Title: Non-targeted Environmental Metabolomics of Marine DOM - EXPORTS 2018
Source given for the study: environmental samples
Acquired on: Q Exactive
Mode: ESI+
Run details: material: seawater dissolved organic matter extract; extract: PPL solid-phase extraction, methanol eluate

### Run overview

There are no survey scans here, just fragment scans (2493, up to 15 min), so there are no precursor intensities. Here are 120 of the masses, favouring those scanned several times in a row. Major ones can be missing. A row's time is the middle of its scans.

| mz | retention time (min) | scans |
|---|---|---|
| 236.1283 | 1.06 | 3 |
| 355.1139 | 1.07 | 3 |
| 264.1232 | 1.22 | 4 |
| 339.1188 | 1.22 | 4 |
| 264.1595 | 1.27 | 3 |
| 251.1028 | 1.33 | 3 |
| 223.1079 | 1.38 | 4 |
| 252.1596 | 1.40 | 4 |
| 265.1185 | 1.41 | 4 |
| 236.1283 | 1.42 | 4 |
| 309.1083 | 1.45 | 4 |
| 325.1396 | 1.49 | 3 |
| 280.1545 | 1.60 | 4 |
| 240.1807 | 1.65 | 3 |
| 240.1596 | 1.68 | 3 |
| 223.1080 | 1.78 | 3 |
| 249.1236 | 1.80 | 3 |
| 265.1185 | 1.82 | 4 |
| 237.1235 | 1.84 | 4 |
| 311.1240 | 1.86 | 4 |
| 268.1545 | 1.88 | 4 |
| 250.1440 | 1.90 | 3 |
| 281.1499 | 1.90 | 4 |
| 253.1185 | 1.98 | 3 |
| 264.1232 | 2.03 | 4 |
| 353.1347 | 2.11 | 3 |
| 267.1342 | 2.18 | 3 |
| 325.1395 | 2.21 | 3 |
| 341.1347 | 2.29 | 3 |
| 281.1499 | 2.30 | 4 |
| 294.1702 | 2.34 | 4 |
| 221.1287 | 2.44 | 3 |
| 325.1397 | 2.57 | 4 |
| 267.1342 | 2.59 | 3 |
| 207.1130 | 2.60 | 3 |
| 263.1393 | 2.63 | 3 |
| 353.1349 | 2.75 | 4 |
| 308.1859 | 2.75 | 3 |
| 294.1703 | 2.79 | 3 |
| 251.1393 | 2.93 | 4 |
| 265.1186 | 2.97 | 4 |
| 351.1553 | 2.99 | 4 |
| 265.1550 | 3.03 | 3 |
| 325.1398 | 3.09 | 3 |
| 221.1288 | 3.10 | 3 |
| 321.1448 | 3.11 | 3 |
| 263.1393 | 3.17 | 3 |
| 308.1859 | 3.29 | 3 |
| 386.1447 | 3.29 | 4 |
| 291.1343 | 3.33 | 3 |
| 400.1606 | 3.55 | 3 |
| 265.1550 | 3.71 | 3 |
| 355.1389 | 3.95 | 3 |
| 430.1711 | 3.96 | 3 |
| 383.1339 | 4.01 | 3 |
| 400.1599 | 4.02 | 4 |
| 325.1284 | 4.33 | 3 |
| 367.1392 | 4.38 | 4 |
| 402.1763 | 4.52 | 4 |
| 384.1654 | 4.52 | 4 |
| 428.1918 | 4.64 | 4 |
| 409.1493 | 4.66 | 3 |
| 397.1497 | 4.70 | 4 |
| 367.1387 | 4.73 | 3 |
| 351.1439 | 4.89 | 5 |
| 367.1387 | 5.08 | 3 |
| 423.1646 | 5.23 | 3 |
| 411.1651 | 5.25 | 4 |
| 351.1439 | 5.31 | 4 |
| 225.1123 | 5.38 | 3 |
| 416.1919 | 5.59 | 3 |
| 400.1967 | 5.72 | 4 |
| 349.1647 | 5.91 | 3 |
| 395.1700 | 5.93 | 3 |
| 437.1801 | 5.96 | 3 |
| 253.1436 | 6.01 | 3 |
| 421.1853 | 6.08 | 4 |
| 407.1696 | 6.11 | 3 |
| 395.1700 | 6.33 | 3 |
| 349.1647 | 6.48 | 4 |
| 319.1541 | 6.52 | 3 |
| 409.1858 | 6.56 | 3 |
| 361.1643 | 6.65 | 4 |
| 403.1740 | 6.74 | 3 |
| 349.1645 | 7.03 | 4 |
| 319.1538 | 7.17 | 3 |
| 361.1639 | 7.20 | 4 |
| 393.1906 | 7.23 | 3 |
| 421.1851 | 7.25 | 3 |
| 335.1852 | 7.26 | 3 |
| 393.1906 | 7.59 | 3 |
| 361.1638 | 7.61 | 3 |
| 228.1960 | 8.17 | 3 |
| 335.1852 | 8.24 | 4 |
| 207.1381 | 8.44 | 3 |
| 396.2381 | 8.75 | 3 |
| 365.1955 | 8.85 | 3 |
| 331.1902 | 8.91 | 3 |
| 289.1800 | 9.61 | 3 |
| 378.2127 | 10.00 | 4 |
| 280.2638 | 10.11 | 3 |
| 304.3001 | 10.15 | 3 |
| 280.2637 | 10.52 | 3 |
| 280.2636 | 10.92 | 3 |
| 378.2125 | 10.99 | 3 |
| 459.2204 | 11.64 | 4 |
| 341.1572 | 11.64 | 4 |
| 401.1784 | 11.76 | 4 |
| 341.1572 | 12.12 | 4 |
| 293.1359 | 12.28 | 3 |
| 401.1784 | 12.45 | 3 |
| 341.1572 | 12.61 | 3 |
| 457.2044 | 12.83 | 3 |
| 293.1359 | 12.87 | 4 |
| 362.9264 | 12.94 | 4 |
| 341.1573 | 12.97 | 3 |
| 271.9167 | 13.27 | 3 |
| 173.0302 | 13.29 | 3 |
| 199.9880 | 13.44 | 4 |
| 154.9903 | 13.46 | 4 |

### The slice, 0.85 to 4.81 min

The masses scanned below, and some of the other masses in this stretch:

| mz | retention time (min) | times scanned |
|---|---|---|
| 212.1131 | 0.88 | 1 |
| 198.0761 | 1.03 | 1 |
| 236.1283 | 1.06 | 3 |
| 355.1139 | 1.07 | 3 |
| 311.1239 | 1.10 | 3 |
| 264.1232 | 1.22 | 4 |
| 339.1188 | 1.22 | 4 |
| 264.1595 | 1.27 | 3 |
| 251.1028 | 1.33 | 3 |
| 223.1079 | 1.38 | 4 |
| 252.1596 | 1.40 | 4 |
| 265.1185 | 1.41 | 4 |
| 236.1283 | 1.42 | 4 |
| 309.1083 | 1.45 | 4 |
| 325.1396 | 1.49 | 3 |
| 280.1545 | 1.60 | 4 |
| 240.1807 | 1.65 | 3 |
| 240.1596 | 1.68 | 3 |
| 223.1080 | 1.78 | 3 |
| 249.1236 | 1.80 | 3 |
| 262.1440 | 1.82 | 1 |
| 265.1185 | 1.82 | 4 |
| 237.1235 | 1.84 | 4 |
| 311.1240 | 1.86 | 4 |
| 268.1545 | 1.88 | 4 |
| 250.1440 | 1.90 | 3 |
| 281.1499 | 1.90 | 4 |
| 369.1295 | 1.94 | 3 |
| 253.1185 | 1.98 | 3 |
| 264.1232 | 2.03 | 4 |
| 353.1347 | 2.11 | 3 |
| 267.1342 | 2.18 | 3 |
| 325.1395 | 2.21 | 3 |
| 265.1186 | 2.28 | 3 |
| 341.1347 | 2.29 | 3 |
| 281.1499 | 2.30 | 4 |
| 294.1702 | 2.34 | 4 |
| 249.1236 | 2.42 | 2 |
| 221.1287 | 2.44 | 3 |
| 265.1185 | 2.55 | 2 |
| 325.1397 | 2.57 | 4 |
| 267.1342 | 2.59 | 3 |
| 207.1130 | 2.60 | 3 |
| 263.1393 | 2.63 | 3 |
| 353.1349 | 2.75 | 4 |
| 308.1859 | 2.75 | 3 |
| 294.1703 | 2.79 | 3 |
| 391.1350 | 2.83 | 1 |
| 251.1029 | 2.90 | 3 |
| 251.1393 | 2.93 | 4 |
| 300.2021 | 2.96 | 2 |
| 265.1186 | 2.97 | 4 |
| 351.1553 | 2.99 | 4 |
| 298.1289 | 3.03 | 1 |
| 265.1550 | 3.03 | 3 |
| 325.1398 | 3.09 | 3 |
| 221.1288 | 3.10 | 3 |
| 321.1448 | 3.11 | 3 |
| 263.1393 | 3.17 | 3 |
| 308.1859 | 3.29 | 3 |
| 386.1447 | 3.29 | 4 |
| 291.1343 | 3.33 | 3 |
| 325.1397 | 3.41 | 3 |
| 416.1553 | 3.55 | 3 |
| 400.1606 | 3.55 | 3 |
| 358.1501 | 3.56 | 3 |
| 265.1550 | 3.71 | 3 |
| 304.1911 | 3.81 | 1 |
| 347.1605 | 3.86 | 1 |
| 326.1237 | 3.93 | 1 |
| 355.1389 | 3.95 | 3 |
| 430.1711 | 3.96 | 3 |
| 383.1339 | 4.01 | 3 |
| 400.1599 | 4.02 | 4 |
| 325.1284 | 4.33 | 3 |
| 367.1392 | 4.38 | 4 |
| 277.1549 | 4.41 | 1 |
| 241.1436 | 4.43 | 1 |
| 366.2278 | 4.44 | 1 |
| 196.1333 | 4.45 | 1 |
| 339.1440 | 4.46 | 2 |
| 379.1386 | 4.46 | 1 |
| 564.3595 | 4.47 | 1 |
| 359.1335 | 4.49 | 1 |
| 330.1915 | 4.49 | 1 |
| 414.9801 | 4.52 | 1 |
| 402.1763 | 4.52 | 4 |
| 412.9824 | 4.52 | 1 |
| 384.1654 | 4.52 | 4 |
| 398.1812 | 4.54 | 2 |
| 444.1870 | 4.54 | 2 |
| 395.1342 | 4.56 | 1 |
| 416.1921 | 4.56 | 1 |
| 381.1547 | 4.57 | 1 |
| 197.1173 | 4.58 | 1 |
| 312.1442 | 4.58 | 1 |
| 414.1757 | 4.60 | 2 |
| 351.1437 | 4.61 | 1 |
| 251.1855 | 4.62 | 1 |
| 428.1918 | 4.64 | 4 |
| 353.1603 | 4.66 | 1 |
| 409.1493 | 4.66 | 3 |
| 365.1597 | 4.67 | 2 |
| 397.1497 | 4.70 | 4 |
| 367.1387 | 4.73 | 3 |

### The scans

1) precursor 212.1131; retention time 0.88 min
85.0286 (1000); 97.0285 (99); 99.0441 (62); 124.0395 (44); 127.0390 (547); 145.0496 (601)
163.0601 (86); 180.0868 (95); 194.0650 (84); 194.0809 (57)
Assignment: C7H18NO6+; most likely C7H14O6 as [M+NH4]+. No structure assigned. Likely class: Organooxygen compounds.
Assigned peaks:
85.0286 = C4H5O2+
97.0285 = C5H5O2+
99.0441 = C5H7O2+
127.0390 = C6H7O3+
145.0496 = C6H9O4+
163.0601 = C6H11O5+
180.0868 = C6H14NO5+ loss of CH4O
Candidates for C7H14O6 [M+NH4]+, with the chance of each:
Methyl beta-galactoside, COC1OC(CO)C(O)C(O)C1O (50%)
1-(5-hydroxy-4-methoxy-1,3-dioxan-2-yl)ethane-1,2-diol, COC1OC(C(O)CO)OCC1O (11%)
other (39%)

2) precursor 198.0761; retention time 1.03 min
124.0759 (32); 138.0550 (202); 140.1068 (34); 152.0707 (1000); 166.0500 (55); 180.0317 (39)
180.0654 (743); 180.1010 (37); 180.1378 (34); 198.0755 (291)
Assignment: C9H12NO4+; most likely C9H11NO4 as [M+H]+. No structure assigned.
Assigned peaks:
138.0550 = C7H8NO2+ loss of C2H4O2
152.0707 = C8H10NO2+ loss of CH2O2
166.0500 = C8H8NO3+ loss of CH4O
180.0654 = C9H10NO3+ loss of H2O
198.0755 = C9H12NO4+ precursor

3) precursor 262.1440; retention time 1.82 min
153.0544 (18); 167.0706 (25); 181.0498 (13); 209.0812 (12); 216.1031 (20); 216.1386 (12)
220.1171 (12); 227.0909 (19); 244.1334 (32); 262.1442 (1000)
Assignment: Best ion formula, uncertain: C15H20NO3+.
Assigned peaks:
153.0544 = C8H9O3+
167.0706 = C9H11O3+ loss of C6H9N
216.1386 = C14H18NO+ loss of CH2O2
244.1334 = C15H18NO2+ loss of H2O
262.1442 = C15H20NO3+ precursor

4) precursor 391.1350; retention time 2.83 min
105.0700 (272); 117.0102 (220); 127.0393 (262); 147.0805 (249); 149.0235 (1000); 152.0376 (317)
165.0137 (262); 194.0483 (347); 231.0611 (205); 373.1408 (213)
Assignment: Fragments with one fitting formula: 127.0393 C6H7O3+, 105.0700 C8H9+.

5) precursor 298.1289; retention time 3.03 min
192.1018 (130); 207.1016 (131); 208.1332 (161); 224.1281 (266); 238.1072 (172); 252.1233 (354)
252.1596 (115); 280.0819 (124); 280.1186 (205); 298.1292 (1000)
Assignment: C14H20NO6+; most likely C14H19NO6 as [M+H]+. No structure assigned.
Assigned peaks:
192.1018 = C11H14NO2+
207.1016 = C12H15O3+ loss of C2H5NO3
208.1332 = C12H18NO2+ loss of C2H2O4
224.1281 = C12H18NO3+ loss of C2H2O3
238.1072 = C12H16NO4+ loss of C2H4O2
252.1233 = C13H18NO4+ loss of CH2O2
280.1186 = C14H18NO5+ loss of H2O
298.1292 = C14H20NO6+ precursor

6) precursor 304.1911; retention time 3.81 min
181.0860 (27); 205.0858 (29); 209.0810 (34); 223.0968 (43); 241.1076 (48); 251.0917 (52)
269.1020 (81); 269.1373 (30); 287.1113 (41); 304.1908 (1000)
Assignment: Probably not a sample metabolite as such: calcium adduct ion, CaC12H30N3O3+.

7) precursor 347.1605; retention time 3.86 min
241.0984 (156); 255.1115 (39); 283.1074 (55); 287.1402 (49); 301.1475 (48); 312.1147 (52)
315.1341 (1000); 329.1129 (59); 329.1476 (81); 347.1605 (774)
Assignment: C18H23N2O5+; most likely C18H22N2O5 as [M+H]+. No structure assigned.
Assigned peaks:
283.1074 = C16H15N2O3+
315.1341 = C17H19N2O4+ loss of CH4O
347.1605 = C18H23N2O5+ precursor

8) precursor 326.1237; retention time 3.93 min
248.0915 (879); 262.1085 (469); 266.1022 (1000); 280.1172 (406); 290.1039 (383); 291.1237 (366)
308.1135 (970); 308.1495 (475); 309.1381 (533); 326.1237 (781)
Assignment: The ion is C15H20NO7+.
Assigned peaks:
248.0915 = C13H14NO4+ loss of C2H6O3
262.1085 = C14H16NO4+ loss of CH2O2 + H2O
266.1022 = C13H16NO5+ loss of C2H4O2
280.1172 = C14H18NO5+ loss of CH2O2
308.1135 = C15H18NO6+ loss of H2O
326.1237 = C15H20NO7+ precursor

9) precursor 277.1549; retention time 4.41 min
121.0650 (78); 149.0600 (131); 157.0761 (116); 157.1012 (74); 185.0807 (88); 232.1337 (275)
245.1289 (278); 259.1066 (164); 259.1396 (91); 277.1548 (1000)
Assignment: The ion is C15H21N2O3+.
Assigned peaks:
121.0650 = C8H9O+
149.0600 = C9H9O2+
157.0761 = C10H9N2+
157.1012 = C12H13+
232.1337 = C14H18NO2+ loss of CH3NO
245.1289 = C14H17N2O2+ loss of CH4O
277.1548 = C15H21N2O3+ precursor

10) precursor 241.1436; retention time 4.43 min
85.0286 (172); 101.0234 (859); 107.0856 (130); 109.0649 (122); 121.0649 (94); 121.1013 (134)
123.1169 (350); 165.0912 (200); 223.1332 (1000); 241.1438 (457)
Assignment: C13H21O4+; most likely C13H20O4 as [M+H]+. No structure assigned.
Assigned peaks:
85.0286 = C4H5O2+
101.0234 = C4H5O3+
107.0856 = C8H11+
109.0649 = C7H9O+
121.0649 = C8H9O+
121.1013 = C9H13+
123.1169 = C9H15+
165.0912 = C10H13O2+ loss of C3H8O2
223.1332 = C13H19O3+ loss of H2O
241.1438 = C13H21O4+ precursor

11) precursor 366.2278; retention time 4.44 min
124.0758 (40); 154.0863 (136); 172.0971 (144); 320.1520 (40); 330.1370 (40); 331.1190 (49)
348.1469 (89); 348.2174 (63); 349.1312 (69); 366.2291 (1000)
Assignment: Best ion formula, uncertain: C20H32NO5+.

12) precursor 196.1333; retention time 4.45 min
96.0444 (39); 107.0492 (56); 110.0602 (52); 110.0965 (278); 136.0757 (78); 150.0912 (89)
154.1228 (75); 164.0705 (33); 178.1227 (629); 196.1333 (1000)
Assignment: The ion is C11H18NO2+.
Assigned peaks:
96.0444 = C5H6NO+
107.0492 = C7H7O+ loss of C4H11NO
110.0602 = C6H8NO+ loss of C5H10O
110.0965 = C7H12N+ loss of C4H6O2
136.0757 = C8H10NO+ loss of C3H8O
150.0912 = C9H12NO+ loss of C2H6O
154.1228 = C9H16NO+ loss of C2H2O
178.1227 = C11H16NO+ loss of H2O
196.1333 = C11H18NO2+ precursor

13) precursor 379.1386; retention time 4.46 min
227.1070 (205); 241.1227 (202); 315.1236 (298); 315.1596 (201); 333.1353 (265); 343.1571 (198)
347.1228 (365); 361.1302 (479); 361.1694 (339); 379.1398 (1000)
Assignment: The ion is C19H23O8+.
Assigned peaks:
227.1070 = C15H15O2+
241.1227 = C16H17O2+
315.1236 = C18H19O5+ loss of CH2O2 + H2O
379.1398 = C19H23O8+ precursor

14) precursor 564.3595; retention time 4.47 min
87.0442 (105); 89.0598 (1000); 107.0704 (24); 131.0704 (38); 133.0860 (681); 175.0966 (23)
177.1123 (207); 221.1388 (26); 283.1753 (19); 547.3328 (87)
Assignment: C24H50O13, seen as [M+NH4]+. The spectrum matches dodecaethylene glycol, OCCOCCOCCOCCOCCOCCOCCOCCOCCOCCOCCOCCO (MSI level 2). Belongs to Organic oxygen compounds / Organooxygen compounds.
Assigned peaks:
87.0442 = C4H7O2+
89.0598 = C4H9O2+
131.0704 = C6H11O3+
133.0860 = C6H13O3+
175.0966 = C8H15O4+
177.1123 = C8H17O4+
221.1388 = C10H21O5+
547.3328 = C24H51O13+ loss of NH3

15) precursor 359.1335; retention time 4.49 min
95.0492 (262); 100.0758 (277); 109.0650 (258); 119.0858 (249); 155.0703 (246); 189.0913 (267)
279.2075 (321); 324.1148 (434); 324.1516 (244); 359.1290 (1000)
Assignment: Best ion formula, uncertain: C16H23O9+. A better scan would help confirm this.
Assigned peaks:
95.0492 = C6H7O+
109.0650 = C7H9O+
119.0858 = C9H11+
155.0703 = C8H11O3+
189.0913 = C12H13O2+

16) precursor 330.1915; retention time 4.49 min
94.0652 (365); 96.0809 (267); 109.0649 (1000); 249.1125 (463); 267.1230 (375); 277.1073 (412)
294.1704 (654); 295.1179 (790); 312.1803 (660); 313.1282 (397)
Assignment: The ion is C16H28NO6+.
Assigned peaks:
94.0652 = C6H8N+
96.0809 = C6H10N+
109.0649 = C7H9O+
249.1125 = C14H17O4+
267.1230 = C14H19O5+
294.1704 = C16H24NO4+ loss of 2 H2O
312.1803 = C16H26NO5+ loss of H2O

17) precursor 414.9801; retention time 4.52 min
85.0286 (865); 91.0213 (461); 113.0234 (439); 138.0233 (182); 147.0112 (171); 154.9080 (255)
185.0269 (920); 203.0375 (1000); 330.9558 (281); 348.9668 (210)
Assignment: Fragments with one fitting formula: 113.0234 C5H5O3+, 85.0286 C4H5O2+.

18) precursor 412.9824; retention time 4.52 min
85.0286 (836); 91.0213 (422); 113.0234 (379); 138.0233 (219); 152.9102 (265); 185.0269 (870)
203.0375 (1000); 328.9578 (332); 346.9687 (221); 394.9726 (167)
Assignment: Reads as metal adduct ion.

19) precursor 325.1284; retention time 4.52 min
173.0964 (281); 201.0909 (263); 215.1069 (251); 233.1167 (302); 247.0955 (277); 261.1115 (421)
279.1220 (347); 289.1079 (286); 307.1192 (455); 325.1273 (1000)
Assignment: C16H21O7+; most likely C16H20O7 as [M+H]+. No structure assigned.
Assigned peaks:
173.0964 = C12H13O+
201.0909 = C13H13O2+
215.1069 = C14H15O2+
233.1167 = C14H17O3+ loss of C2H4O4
261.1115 = C15H17O4+ loss of CH2O2 + H2O
279.1220 = C15H19O5+ loss of CH2O2
289.1079 = C16H17O5+ loss of 2 H2O
325.1273 = C16H21O7+ precursor

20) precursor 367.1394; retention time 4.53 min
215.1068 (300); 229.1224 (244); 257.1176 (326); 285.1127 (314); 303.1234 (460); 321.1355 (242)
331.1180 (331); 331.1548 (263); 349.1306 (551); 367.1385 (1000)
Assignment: C18H23O8+; most likely C18H22O8 as [M+H]+. No structure assigned.
Assigned peaks:
215.1068 = C14H15O2+
229.1224 = C15H17O2+
257.1176 = C16H17O3+
285.1127 = C17H17O4+
303.1234 = C17H19O5+ loss of CH2O2 + H2O
331.1180 = C18H19O6+ loss of 2 H2O
367.1385 = C18H23O8+ precursor

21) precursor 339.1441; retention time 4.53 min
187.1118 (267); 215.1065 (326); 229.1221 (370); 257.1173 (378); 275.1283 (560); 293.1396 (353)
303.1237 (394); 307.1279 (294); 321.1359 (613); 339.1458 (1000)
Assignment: C17H23O7+; most likely C17H22O7 as [M+H]+. No structure assigned.
Assigned peaks:
187.1118 = C13H15O+
215.1065 = C14H15O2+
229.1221 = C15H17O2+
257.1173 = C16H17O3+
275.1283 = C16H19O4+ loss of CH2O2 + H2O
303.1237 = C17H19O5+ loss of 2 H2O
339.1458 = C17H23O7+ precursor

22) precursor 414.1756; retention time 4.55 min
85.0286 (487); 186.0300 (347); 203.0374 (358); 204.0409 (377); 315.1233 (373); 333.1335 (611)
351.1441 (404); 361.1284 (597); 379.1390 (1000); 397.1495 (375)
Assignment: The ion is C19H28NO9+.
Assigned peaks:
85.0286 = C4H5O2+
204.0409 = C11H8O4+•
315.1233 = C18H19O5+
333.1335 = C18H21O6+
351.1441 = C18H23O7+ loss of CH5NO2
361.1284 = C19H21O7+ loss of 2 H2O + NH3
379.1390 = C19H23O8+ loss of H2O + NH3
397.1495 = C19H25O9+ loss of NH3

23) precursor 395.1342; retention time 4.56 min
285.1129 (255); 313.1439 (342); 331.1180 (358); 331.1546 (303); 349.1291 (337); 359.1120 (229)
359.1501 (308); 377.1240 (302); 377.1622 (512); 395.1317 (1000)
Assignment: C19H23O9+; most likely C19H22O9 as [M+H]+. No structure assigned.
Assigned peaks:
285.1129 = C17H17O4+
331.1180 = C18H19O6+ loss of CH2O2 + H2O
349.1291 = C18H21O7+ loss of CH2O2
359.1120 = C19H19O7+ loss of 2 H2O
377.1240 = C19H21O8+ loss of H2O
395.1317 = C19H23O9+ precursor

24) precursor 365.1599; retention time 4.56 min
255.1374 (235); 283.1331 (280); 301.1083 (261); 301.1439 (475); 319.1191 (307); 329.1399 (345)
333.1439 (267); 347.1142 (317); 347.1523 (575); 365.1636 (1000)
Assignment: Precursor loses 2 H2O to 329.1399, C2H6O to 319.1191, CH2O2 + H2O to 301.1439.

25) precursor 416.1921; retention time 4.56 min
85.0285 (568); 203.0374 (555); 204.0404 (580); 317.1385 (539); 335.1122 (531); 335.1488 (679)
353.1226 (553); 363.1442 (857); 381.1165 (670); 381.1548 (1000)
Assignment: The ion is C19H30NO9+.
Assigned peaks:
85.0285 = C4H5O2+
317.1385 = C18H21O5+
335.1122 = C17H19O7+
335.1488 = C18H23O6+
353.1226 = C17H21O8+
363.1442 = C19H23O7+ loss of 2 H2O + NH3
381.1548 = C19H25O8+ loss of H2O + NH3

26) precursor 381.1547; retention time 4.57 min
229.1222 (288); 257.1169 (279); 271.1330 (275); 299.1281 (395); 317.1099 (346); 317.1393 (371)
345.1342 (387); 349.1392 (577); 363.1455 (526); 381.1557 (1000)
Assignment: C19H25O8+; most likely C19H24O8 as [M+H]+. No structure assigned.
Assigned peaks:
229.1222 = C15H17O2+
257.1169 = C16H17O3+
271.1330 = C17H19O3+
299.1281 = C18H19O4+
317.1393 = C18H21O5+ loss of CH2O2 + H2O
345.1342 = C19H21O6+ loss of 2 H2O
381.1557 = C19H25O8+ precursor

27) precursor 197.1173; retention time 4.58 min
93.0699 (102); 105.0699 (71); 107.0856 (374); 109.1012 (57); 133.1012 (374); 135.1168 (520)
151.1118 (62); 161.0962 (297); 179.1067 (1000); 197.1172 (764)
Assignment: C11H16O3, seen as [M+H]+. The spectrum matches Loliolide, CC1(C)CC(O)CC2(C)OC(=O)C=C12 (MSI level 2). (Organoheterocyclic compounds / Benzofurans).
Assigned peaks:
93.0699 = C7H9+
105.0699 = C8H9+ loss of C3H8O3
107.0856 = C8H11+ loss of C3H6O3
109.1012 = C8H13+ loss of C3H4O3
133.1012 = C10H13+ loss of CH2O2 + H2O
135.1168 = C10H15+ loss of CH2O3
151.1118 = C10H15O+ loss of CH2O2
161.0962 = C11H13O+ loss of 2 H2O
179.1067 = C11H15O2+ loss of H2O
197.1172 = C11H17O3+ precursor

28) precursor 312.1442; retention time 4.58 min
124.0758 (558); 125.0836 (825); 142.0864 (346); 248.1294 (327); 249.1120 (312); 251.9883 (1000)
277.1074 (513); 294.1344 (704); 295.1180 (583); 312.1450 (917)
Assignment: Best ion formula, uncertain: C15H22NO6+.
Assigned peaks:
124.0758 = C7H10NO+
142.0864 = C7H12NO2+
249.1120 = C14H17O4+ loss of CH5NO2
277.1074 = C15H17O5+ loss of H2O + NH3
294.1344 = C15H20NO5+ loss of H2O
295.1180 = C15H19O6+ loss of NH3
312.1450 = C15H22NO6+ precursor

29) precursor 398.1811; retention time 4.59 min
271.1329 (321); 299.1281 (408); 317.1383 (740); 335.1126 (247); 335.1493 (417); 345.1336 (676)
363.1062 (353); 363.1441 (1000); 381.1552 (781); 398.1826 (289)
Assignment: C19H28NO8+; most likely C19H24O8 as [M+NH4]+. No structure assigned.
Assigned peaks:
271.1329 = C17H19O3+
299.1281 = C18H19O4+
317.1383 = C18H21O5+
335.1126 = C17H19O7+
335.1493 = C18H23O6+ loss of CH5NO2
345.1336 = C19H21O6+ loss of 2 H2O + NH3
363.1441 = C19H23O7+ loss of H2O + NH3
381.1552 = C19H25O8+ loss of NH3
398.1826 = C19H28NO8+ precursor

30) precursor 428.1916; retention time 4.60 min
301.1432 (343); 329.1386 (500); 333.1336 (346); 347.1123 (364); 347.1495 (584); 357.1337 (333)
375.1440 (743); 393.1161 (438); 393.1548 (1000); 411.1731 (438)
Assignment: C20H30NO9+; most likely C20H26O9 as [M+NH4]+. No structure assigned.
Assigned peaks:
301.1432 = C18H21O4+
329.1386 = C19H21O5+
333.1336 = C18H21O6+
347.1123 = C18H19O7+
347.1495 = C19H23O6+
357.1337 = C20H21O6+
375.1440 = C20H23O7+ loss of 2 H2O + NH3
393.1548 = C20H25O8+ loss of H2O + NH3

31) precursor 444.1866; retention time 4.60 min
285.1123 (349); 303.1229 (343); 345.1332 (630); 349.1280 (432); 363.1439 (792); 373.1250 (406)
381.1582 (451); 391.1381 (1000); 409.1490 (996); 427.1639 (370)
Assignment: C20H30NO10+; most likely C20H26O10 as [M+NH4]+. No structure assigned.
Assigned peaks:
285.1123 = C17H17O4+
303.1229 = C17H19O5+
345.1332 = C19H21O6+
349.1280 = C18H21O7+
363.1439 = C19H23O7+
391.1381 = C20H23O8+ loss of 2 H2O + NH3
409.1490 = C20H25O9+ loss of H2O + NH3

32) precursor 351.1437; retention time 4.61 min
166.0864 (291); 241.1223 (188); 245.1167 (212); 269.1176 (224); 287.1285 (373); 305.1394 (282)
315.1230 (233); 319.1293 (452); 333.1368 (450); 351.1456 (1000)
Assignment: C18H23O7+; most likely C18H22O7 as [M+H]+. No structure assigned.
Assigned peaks:
241.1223 = C16H17O2+
245.1167 = C15H17O3+
269.1176 = C17H17O3+
287.1285 = C17H19O4+ loss of CH2O2 + H2O
305.1394 = C17H21O5+ loss of CH2O2
315.1230 = C18H19O5+ loss of 2 H2O
351.1456 = C18H23O7+ precursor

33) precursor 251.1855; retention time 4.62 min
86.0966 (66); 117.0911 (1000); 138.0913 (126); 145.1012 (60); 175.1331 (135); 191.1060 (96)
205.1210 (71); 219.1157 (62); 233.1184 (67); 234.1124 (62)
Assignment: C12H27O5+; most likely C12H26O5 as [M+H]+. No structure assigned. Likely class: Organooxygen compounds.
Assigned peaks:
117.0911 = C6H13O2+
175.1331 = C9H19O3+ loss of C3H8O2

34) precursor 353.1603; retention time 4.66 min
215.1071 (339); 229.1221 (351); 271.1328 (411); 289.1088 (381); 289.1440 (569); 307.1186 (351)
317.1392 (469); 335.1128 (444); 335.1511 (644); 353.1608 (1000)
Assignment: C18H25O7+; most likely C18H24O7 as [M+H]+. No structure assigned. A better scan would help confirm this.
Assigned peaks:
215.1071 = C14H15O2+
229.1221 = C15H17O2+
271.1328 = C17H19O3+
289.1440 = C17H21O4+ loss of CH2O2 + H2O
307.1186 = C16H19O6+ loss of C2H6O
317.1392 = C18H21O5+ loss of 2 H2O
353.1608 = C18H25O7+ precursor
Candidates for C18H24O7 [M+H]+, with the chance of each:
CC(O)C1OC(=O)CC2C1CC1OC(=O)C3(C)C(O)C4OC4C2(C)C13 (in silico) (4%)
C=C(C)C1C2OC(=O)C1C1(O)C3OC3C3(CCC(C)(O)O3)C1(C)C2O (4%)
CC1C(=O)OC2CC34C5CC(C(C)(C)C)C3C(O)OC4(C(=O)O5)C21O (3%)
other (89%)

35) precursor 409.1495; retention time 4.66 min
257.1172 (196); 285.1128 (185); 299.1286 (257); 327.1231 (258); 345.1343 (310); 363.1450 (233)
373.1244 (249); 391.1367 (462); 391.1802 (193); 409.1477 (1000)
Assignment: C20H25O9+; most likely C20H24O9 as [M+H]+. No structure assigned.
Assigned peaks:
257.1172 = C16H17O3+
285.1128 = C17H17O4+
299.1286 = C18H19O4+
327.1231 = C19H19O5+
345.1343 = C19H21O6+ loss of CH2O2 + H2O
363.1450 = C19H23O7+ loss of CH2O2
409.1477 = C20H25O9+ precursor

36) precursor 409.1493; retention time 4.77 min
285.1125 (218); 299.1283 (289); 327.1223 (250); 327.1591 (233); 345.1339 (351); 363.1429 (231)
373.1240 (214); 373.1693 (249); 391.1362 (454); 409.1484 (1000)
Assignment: The ion is C20H25O9+.
Assigned peaks:
285.1125 = C17H17O4+
299.1283 = C18H19O4+
327.1223 = C19H19O5+
345.1339 = C19H21O6+ loss of CH2O2 + H2O
363.1429 = C19H23O7+ loss of CH2O2
409.1484 = C20H25O9+ precursor

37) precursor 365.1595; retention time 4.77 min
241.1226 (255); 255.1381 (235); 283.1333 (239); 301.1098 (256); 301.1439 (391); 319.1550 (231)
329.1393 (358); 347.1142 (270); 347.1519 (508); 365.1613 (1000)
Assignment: C19H25O7+; most likely C19H24O7 as [M+H]+. No structure assigned.
Assigned peaks:
241.1226 = C16H17O2+
255.1381 = C17H19O2+
283.1333 = C18H19O3+
301.1439 = C18H21O4+ loss of CH2O2 + H2O
319.1550 = C18H23O5+ loss of CH2O2
329.1393 = C19H21O5+ loss of 2 H2O
365.1613 = C19H25O7+ precursor

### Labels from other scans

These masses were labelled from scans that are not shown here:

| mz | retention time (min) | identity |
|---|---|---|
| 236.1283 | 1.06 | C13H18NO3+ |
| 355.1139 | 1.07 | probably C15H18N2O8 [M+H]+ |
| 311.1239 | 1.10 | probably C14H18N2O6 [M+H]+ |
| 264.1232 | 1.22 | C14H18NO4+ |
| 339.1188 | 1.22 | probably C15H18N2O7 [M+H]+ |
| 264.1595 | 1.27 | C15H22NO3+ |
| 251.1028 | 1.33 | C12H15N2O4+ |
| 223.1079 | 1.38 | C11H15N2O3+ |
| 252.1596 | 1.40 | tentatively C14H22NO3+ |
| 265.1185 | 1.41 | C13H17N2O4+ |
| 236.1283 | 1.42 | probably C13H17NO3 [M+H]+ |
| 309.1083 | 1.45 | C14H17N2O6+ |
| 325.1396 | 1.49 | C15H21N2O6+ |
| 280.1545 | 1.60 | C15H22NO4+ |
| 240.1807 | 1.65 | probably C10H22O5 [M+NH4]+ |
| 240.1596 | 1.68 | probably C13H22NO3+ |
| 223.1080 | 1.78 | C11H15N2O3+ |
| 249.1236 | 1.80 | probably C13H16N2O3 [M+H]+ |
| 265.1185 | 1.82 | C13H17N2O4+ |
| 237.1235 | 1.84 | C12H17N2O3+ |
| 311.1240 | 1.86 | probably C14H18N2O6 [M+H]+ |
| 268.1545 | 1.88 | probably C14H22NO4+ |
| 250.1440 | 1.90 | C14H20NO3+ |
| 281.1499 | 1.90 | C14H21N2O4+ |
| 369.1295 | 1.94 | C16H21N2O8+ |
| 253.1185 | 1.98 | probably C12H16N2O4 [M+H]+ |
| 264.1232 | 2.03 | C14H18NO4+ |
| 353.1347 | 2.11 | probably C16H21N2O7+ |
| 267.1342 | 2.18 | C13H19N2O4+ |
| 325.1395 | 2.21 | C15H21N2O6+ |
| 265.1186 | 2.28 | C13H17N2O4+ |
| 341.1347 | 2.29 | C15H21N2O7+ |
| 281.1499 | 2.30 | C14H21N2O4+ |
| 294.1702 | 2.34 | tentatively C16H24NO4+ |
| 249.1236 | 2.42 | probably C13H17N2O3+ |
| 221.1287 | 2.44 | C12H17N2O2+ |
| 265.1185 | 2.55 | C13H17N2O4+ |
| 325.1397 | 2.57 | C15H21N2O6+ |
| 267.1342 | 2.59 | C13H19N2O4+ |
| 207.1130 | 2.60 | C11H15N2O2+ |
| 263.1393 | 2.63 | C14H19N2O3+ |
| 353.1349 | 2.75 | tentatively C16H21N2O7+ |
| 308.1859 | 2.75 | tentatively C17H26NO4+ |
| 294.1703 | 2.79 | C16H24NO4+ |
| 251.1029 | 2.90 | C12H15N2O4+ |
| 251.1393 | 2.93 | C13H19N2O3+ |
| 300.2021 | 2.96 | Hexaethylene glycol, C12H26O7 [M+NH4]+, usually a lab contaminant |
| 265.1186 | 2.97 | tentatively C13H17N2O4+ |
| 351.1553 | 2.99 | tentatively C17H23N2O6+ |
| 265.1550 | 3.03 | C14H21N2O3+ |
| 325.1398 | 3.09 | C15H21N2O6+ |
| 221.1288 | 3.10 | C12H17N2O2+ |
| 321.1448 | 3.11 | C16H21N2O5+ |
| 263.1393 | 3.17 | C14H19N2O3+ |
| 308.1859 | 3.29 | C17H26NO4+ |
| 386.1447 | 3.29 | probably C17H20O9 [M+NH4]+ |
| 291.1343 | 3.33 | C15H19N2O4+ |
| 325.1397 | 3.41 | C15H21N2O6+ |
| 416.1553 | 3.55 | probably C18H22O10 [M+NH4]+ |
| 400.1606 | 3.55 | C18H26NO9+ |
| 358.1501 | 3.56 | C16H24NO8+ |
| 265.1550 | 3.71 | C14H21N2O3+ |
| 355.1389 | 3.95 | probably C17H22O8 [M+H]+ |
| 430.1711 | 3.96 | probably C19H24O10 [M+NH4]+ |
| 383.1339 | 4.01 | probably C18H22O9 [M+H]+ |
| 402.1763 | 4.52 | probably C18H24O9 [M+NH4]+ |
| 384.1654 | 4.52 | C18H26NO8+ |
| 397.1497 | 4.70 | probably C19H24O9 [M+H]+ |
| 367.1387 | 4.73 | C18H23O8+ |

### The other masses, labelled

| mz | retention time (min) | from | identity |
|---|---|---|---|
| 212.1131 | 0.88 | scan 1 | probably C7H14O6 [M+NH4]+ |
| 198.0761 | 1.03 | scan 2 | probably C9H11NO4 [M+H]+ |
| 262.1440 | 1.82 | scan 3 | tentatively C15H20NO3+ |
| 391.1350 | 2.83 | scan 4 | not assigned |
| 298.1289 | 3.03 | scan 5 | probably C14H19NO6 [M+H]+ |
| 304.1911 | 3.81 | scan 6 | probably a calcium adduct ion |
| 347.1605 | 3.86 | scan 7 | probably C18H22N2O5 [M+H]+ |
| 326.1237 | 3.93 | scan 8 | C15H20NO7+ |
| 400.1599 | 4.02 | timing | probably [M+NH4]+ of the molecule that gives 383.1339 (C18H22O9) |
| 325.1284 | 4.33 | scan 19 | probably C16H20O7 [M+H]+ |
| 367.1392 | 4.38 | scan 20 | probably C18H22O8 [M+H]+ |
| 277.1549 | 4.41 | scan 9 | C15H21N2O3+ |
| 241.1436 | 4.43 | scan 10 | probably C13H20O4 [M+H]+ |
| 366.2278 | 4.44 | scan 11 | tentatively C20H32NO5+ |
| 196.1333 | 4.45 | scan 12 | C11H18NO2+ |
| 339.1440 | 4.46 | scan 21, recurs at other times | probably C17H22O7 [M+H]+ (perhaps background, or a peak's tail) |
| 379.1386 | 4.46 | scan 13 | C19H23O8+ |
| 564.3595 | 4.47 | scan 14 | putatively dodecaethylene glycol, C24H50O13 [M+NH4]+, usually a lab contaminant |
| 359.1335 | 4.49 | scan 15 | tentatively C16H23O9+ |
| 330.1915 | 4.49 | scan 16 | C16H28NO6+ |
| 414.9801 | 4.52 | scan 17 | not assigned |
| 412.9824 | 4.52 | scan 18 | probably a metal adduct ion |
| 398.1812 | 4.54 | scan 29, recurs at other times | probably C19H24O8 [M+NH4]+ (perhaps background, or a peak's tail) |
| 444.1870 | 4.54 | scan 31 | probably C20H26O10 [M+NH4]+ |
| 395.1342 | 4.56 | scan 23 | probably C19H22O9 [M+H]+ |
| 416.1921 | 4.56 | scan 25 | C19H30NO9+ |
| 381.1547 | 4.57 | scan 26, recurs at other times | probably C19H24O8 [M+H]+ (perhaps background, or a peak's tail) |
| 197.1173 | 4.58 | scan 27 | putatively Loliolide, C11H16O3 [M+H]+ |
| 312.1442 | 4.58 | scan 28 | tentatively C15H22NO6+ |
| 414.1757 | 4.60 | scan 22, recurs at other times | C19H28NO9+ (perhaps background, or a peak's tail) |
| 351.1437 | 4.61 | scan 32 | probably C18H22O7 [M+H]+ |
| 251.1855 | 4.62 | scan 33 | probably C12H26O5 [M+H]+ |
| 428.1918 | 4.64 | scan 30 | probably C20H26O9 [M+NH4]+ |
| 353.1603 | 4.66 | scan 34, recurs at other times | probably C18H24O7 [M+H]+ (perhaps background, or a peak's tail) |
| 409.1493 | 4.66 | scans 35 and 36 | probably C20H24O9 [M+H]+ |
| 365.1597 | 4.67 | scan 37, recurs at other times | probably C19H24O7 [M+H]+ (perhaps background, or a peak's tail) |

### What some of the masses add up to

- At 4.01 min, 2 masses probably come from one molecule, C18H22O9: 383.1339 [M+H]+ and 400.1599 [M+NH4]+.